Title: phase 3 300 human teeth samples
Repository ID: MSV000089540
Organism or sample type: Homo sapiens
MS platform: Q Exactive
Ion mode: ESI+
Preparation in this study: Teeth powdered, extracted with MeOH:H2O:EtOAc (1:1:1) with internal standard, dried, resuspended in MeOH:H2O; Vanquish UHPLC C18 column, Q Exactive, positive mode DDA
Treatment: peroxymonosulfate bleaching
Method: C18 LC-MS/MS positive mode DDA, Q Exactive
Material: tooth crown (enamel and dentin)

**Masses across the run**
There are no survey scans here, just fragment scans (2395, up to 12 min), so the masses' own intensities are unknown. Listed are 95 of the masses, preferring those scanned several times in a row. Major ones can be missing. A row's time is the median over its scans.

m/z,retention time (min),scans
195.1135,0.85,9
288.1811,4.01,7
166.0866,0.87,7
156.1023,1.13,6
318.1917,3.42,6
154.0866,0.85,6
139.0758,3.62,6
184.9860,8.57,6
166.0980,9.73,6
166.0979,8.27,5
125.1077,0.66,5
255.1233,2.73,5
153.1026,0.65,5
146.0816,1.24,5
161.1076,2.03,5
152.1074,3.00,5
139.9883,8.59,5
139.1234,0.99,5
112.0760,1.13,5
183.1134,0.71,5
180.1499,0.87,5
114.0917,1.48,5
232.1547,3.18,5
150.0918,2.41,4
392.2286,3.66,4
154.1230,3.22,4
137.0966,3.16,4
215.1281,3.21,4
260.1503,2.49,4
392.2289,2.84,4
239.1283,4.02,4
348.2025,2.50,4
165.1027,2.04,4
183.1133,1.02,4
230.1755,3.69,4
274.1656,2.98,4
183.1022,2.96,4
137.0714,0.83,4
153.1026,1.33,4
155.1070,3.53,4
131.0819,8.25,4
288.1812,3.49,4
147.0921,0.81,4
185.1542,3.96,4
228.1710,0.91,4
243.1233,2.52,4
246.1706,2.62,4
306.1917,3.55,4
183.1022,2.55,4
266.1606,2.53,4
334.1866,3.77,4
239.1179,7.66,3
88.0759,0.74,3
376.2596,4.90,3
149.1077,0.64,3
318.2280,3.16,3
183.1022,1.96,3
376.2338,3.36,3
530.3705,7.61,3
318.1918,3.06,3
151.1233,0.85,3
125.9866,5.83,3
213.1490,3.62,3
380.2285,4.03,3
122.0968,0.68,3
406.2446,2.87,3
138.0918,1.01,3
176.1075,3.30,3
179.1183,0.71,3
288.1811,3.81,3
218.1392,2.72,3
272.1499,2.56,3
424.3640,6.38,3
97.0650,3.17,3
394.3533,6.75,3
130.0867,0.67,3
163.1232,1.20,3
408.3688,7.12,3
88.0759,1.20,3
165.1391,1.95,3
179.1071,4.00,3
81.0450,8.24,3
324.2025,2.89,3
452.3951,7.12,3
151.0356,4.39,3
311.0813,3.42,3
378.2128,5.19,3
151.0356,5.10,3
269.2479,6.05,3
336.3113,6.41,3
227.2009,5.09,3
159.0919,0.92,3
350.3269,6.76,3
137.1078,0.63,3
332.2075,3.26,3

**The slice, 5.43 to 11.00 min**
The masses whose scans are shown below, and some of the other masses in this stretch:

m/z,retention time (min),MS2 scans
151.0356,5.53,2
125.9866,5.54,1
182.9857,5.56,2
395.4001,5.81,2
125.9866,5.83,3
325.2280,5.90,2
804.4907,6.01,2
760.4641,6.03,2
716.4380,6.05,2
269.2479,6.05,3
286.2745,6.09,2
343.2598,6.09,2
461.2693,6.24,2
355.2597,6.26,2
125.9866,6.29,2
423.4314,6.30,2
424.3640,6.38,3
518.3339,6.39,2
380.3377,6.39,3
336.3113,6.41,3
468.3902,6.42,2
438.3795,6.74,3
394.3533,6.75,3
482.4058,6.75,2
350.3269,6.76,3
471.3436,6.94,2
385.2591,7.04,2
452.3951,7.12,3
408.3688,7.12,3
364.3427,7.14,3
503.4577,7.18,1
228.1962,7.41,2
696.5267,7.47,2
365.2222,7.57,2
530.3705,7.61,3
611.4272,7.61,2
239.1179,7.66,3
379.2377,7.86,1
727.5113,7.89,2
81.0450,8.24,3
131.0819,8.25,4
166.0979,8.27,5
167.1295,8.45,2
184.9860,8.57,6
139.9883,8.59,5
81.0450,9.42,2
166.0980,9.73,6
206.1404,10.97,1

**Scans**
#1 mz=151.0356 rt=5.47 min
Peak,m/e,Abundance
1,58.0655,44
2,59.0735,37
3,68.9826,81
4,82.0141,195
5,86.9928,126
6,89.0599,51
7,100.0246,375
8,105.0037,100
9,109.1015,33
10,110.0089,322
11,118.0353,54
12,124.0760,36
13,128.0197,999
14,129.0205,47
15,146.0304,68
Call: Likely magnesium adduct ion: MgC5H7N2O2+.

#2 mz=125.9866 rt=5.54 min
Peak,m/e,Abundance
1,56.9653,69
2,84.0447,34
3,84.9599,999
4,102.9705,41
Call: Likely calcium adduct ion: CaC3H4NO2+.

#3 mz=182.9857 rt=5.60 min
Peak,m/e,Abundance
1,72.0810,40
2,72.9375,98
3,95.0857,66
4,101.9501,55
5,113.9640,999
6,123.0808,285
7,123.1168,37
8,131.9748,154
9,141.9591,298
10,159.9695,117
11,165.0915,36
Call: Reads as inorganic or metal-containing ion.

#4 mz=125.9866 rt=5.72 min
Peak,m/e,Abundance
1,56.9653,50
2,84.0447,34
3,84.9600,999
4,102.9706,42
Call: Likely calcium adduct ion: CaC3H4NO2+.

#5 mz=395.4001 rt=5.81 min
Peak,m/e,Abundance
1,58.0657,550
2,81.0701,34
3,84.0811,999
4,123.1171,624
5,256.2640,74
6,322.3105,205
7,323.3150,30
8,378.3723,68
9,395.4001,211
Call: Likely N-(2,2,6,6-tetramethylpiperidin-4-yl)hexadecanamide, CCCCCCCCCCCCCCCC(=O)NC1CC(C)(C)NC(C)(C)C1 or a close isomer (C25H50N2O, [M+H]+). Likely class: Fatty Acyls.
Fragment ions: 395.4001 = precursor; 256.2640 = C16H34NO+ (C9H17N lost); 123.1171 = C9H15+; 84.0811 = C5H10N+; 58.0657 = C3H8N+

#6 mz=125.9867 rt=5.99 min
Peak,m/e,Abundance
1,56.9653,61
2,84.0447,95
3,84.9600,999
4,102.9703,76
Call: Likely calcium adduct ion: CaC3H4NO2+.

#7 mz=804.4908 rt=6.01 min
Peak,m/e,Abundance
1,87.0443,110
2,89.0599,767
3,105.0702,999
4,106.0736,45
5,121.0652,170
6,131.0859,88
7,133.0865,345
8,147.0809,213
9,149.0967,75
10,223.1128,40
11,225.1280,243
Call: Ion C44H70NO12+, likely [M+NH4]+ of C44H66O12; structure open.
Fragment ions: 225.1280 = C16H17O+; 149.0967 = C10H13O+; 147.0809 = C10H11O+; 131.0859 = C10H11+; 121.0652 = C8H9O+; 105.0702 = C8H9+; 87.0443 = C4H7O2+

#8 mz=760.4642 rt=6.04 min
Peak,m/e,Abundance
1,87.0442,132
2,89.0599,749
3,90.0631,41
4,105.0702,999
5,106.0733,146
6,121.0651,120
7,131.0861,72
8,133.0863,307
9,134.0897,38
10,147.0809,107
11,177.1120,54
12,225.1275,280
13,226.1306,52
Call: Small ions: 133.0863 C6H13O3+, 131.0861 C10H11+, 121.0651 C8H9O+, 105.0702 C8H9+, 89.0599 C4H9O2+, 87.0442 C4H7O2+. Commonly read as 133.0863 (polyethylene glycol unit), 89.0599 (polyethylene glycol unit), though other structures fit. No formula scored well. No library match.

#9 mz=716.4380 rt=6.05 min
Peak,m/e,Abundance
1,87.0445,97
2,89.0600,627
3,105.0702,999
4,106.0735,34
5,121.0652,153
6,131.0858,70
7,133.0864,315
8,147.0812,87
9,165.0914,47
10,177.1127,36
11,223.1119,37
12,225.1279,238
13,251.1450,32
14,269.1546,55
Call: Ion formula probably C40H62NO10+.
Fragment ions: 269.1546 = C18H21O2+; 225.1279 = C16H17O+; 165.0914 = C10H13O2+; 147.0812 = C10H11O+; 131.0858 = C10H11+; 121.0652 = C8H9O+; 105.0702 = C8H9+; 87.0445 = C4H7O2+

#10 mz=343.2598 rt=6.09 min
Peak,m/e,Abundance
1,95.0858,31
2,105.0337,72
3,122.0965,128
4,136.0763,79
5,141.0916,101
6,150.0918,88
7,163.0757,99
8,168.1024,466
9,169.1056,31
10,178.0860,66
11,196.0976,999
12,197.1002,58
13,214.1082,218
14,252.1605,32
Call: Ion C18H35N2O4+, likely [M+NH4]+ of C18H31NO4; structure open. Much of the strong signal is not assigned to this ion.

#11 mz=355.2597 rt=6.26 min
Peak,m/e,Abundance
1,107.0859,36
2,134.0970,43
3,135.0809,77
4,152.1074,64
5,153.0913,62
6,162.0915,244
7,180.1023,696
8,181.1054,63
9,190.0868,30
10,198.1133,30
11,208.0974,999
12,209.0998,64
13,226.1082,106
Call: Ion C19H35N2O4+, likely [M+NH4]+ of C19H31NO4; structure open.
Fragment ions: 226.1082 = C11H16NO4+ (C8H19N lost); 180.1023 = C10H14NO2+ (C9H21NO2 lost); 162.0915 = C10H12NO+; 153.0913 = C9H13O2+; 152.1074 = C9H14NO+; 135.0809 = C9H11O+; 134.0970 = C9H12N+

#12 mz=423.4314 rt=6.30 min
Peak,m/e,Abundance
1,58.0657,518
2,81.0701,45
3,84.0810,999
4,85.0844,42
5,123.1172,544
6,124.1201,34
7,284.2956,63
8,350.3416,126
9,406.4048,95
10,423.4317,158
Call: Likely N-(2,2,6,6-tetramethylpiperidin-4-yl)octadecanamide, CCCCCCCCCCCCCCCCCC(=O)NC1CC(C)(C)NC(C)(C)C1 or a close isomer (C27H54N2O, [M+H]+). Likely class: Fatty Acyls.
Fragment ions: 423.4317 = precursor; 406.4048 = C27H52NO+ (NH3 lost); 284.2956 = C18H38NO+ (C9H17N lost); 123.1172 = C9H15+; 84.0810 = C5H10N+; 81.0701 = C6H9+; 58.0657 = C3H8N+

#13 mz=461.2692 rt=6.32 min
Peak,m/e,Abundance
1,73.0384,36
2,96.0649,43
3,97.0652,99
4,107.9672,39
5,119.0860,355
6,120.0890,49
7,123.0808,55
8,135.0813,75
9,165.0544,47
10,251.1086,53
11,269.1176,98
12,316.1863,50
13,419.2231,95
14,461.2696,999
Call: Losses from the precursor: C3H6 to 419.2231. Small ions: 135.0813 C9H11O+, 119.0860 C9H11+, 97.0652 C6H9O+. No formula scored well. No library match.

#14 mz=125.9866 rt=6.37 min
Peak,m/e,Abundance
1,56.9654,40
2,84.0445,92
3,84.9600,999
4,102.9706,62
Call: Likely calcium adduct ion: CaC3H4NO2+.

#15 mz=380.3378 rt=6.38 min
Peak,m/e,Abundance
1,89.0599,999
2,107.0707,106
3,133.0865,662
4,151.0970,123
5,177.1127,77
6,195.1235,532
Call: [M+NH4]+ of C20H42O5; a weak lead is 3,6,9,12-Tetraoxatetracosan-1-ol, CCCCCCCCCCCCOCCOCCOCCOCCO or something close to it. Likely class: Organooxygen compounds.
Fragment ions: 195.1235 = C8H19O5+ (C12H27N lost); 151.0970 = C6H15O4+; 107.0707 = C4H11O3+

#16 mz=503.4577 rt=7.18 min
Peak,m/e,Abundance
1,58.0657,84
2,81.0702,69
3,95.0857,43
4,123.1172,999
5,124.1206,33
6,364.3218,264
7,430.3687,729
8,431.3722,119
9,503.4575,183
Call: Formula only (level 4): C32H58N2O2, [M+H]+.
Fragment ions: 503.4575 = precursor; 430.3687 = C28H48NO2+ (C4H11N lost); 364.3218 = C23H42NO2+ (C9H17N lost); 123.1172 = C9H15+; 95.0857 = C7H11+; 81.0702 = C6H9+; 58.0657 = C3H8N+

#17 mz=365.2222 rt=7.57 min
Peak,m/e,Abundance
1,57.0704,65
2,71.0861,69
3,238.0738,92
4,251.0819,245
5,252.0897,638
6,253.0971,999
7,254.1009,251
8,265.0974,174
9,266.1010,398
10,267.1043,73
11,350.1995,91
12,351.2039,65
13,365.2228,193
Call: Ion C23H29N2O2+, likely [M+H]+ of C23H28N2O2; structure open. Likely class: Anthracenes.
Possible structures for C23H28N2O2 [M+H]+ (probability): 1-(methylamino)-4-(octylamino)anthracene-9,10-dione, CCCCCCCCNc1ccc(NC)c2c1C(=O)c1ccccc1C2=O: 47%; 1-(2-ethylhexylamino)-4-(methylamino)anthracene-9,10-dione, CCCCC(CC)CNc1ccc(NC)c2c1C(=O)c1ccccc1C2=O: 18%; not listed: 35%
Fragment ions: 365.2228 = precursor; 265.0974 = C16H13N2O2+ (C7H16 lost); 253.0971 = C15H13N2O2+ (C8H16 lost); 252.0897 = C15H12N2O2+•; 251.0819 = C15H11N2O2+ (C8H18 lost); 71.0861 = C5H11+; 57.0704 = C4H9+

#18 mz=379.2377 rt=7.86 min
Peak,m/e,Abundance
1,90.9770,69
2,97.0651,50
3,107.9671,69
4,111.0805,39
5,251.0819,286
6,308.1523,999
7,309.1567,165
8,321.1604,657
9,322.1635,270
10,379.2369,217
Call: Ion C24H31N2O2+, likely [M+H]+ of C24H30N2O2; structure open. Likely class: Anthracenes.
Possible structures for C24H30N2O2 [M+H]+ (probability): 1,4-bis(pentylamino)anthracene-9,10-dione, CCCCCNc1ccc(NCCCCC)c2c1C(=O)c1ccccc1C2=O: 48%; 1,4-bis(3-methylbutylamino)anthracene-9,10-dione, CC(C)CCNc1ccc(NCCC(C)C)c2c1C(=O)c1ccccc1C2=O: 5%; 1,4-bis(2-methylbutylamino)anthracene-9,10-dione, CCC(C)CNc1ccc(NCC(C)CC)c2c1C(=O)c1ccccc1C2=O: 4%; 1,5-bis(pentylamino)anthracene-9,10-dione, CCCCCNc1cccc2c1C(=O)c1cccc(NCCCCC)c1C2=O: 3%; not listed: 40%
Fragment ions: 379.2369 = precursor; 321.1604 = C20H21N2O2+ (C4H10 lost); 308.1523 = C19H20N2O2+•; 251.0819 = C15H11N2O2+ (C9H20 lost); 97.0651 = C6H9O+

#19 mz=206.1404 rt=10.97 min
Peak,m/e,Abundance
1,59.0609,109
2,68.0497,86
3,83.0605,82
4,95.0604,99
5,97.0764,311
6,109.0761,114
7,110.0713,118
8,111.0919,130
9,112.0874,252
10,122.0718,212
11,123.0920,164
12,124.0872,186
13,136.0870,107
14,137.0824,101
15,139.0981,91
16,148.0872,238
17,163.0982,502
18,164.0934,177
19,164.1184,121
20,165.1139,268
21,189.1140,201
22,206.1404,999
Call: Ion formula C10H16N5+; adduct and structure open.
Fragment ions: 206.1404 = precursor; 189.1140 = C10H13N4+ (NH3 lost); 165.1139 = C8H13N4+ (C2H3N lost); 164.1184 = C9H14N3+ (CH2N2 lost); 164.0934 = C7H10N5+ (C3H6 lost); 163.0982 = C8H11N4+ (C2H5N lost); 148.0872 = C8H10N3+ (C2H6N2 lost); 139.0981 = C6H11N4+ (C4H5N lost); 137.0824 = C6H9N4+ (C4H7N lost); 136.0870 = C7H10N3+ (C3H6N2 lost); 124.0872 = C6H10N3+ (C4H6N2 lost); 122.0718 = C6H8N3+ (C4H8N2 lost); 112.0874 = C5H10N3+ (C5H6N2 lost); 111.0919 = C6H11N2+ (C4H5N3 lost); 110.0713 = C5H8N3+ (C5H8N2 lost); 109.0761 = C6H9N2+ (C4H7N3 lost); 97.0764 = C5H9N2+ (C5H7N3 lost); 95.0604 = C5H7N2+ (C5H9N3 lost); 83.0605 = C4H7N2+ (C6H9N3 lost); 68.0497 = C4H6N+ (C6H10N4 lost); 59.0609 = C2H7N2+ (C8H9N3 lost)

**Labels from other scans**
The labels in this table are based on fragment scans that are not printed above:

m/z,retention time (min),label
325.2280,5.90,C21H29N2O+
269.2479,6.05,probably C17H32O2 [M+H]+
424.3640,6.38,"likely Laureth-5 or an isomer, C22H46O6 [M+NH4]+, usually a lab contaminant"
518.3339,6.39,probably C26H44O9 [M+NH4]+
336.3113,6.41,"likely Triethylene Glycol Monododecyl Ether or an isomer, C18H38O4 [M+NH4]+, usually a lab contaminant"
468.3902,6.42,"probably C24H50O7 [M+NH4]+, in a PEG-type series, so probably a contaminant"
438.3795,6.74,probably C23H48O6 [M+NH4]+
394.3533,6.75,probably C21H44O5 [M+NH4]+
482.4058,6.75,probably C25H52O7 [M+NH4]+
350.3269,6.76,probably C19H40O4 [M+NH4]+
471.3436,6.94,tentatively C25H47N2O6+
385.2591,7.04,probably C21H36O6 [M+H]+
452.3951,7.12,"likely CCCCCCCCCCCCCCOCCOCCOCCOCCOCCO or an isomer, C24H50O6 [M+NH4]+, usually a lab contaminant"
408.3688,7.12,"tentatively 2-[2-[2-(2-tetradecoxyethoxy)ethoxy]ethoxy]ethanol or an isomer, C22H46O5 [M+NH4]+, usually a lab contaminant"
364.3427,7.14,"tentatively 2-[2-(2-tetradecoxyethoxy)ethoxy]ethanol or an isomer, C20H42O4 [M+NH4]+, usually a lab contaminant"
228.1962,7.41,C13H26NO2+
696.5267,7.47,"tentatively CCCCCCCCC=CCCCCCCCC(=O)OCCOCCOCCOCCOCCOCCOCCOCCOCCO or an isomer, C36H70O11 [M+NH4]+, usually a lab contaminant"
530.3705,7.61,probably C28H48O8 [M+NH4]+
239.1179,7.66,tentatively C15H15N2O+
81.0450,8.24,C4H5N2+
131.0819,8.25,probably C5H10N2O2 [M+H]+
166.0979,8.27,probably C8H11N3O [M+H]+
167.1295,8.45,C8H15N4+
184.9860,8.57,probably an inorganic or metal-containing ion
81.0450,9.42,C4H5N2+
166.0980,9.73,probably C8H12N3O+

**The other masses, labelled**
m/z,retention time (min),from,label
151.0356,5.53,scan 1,probably a magnesium adduct ion
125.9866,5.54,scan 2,probably a calcium adduct ion
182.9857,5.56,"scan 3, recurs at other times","probably an inorganic or metal-containing ion (perhaps background, or a peak's tail)"
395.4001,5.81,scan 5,"likely N-(2,2,6,6-tetramethylpiperidin-4-yl)hexadecanamide or an isomer, C25H50N2O [M+H]+, usually a lab contaminant"
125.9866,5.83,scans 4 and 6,probably a calcium adduct ion
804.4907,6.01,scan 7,"probably C44H66O12 [M+NH4]+, in a PEG-type series, so probably a contaminant"
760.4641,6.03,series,"likely an ethoxylated polymer, in a series with steps of C2H4O"
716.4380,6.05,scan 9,"tentatively C40H62NO10+, in a PEG-type series, so probably a contaminant"
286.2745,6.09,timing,probably [M+NH4]+ of the molecule that gives 269.2479 (C17H32O2)
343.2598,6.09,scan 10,probably C18H31NO4 [M+NH4]+ (the spectrum may be mixed)
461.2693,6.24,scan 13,unlabelled
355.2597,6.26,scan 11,probably C19H31NO4 [M+NH4]+
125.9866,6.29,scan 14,probably a calcium adduct ion
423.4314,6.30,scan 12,"likely N-(2,2,6,6-tetramethylpiperidin-4-yl)octadecanamide or an isomer, C27H54N2O [M+H]+, usually a lab contaminant"
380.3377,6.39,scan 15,"tentatively 3,6,9,12-Tetraoxatetracosan-1-ol or an isomer, C20H42O5 [M+NH4]+, usually a lab contaminant"
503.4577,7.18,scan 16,probably C32H58N2O2 [M+H]+
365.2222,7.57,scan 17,probably C23H28N2O2 [M+H]+
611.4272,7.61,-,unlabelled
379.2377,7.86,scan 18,probably C24H30N2O2 [M+H]+
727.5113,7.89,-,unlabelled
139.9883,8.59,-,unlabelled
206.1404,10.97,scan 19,C10H16N5+

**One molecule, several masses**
- At 6.05 min, 2 masses probably come from one molecule, C17H32O2: 269.2479 [M+H]+ and 286.2745 [M+NH4]+.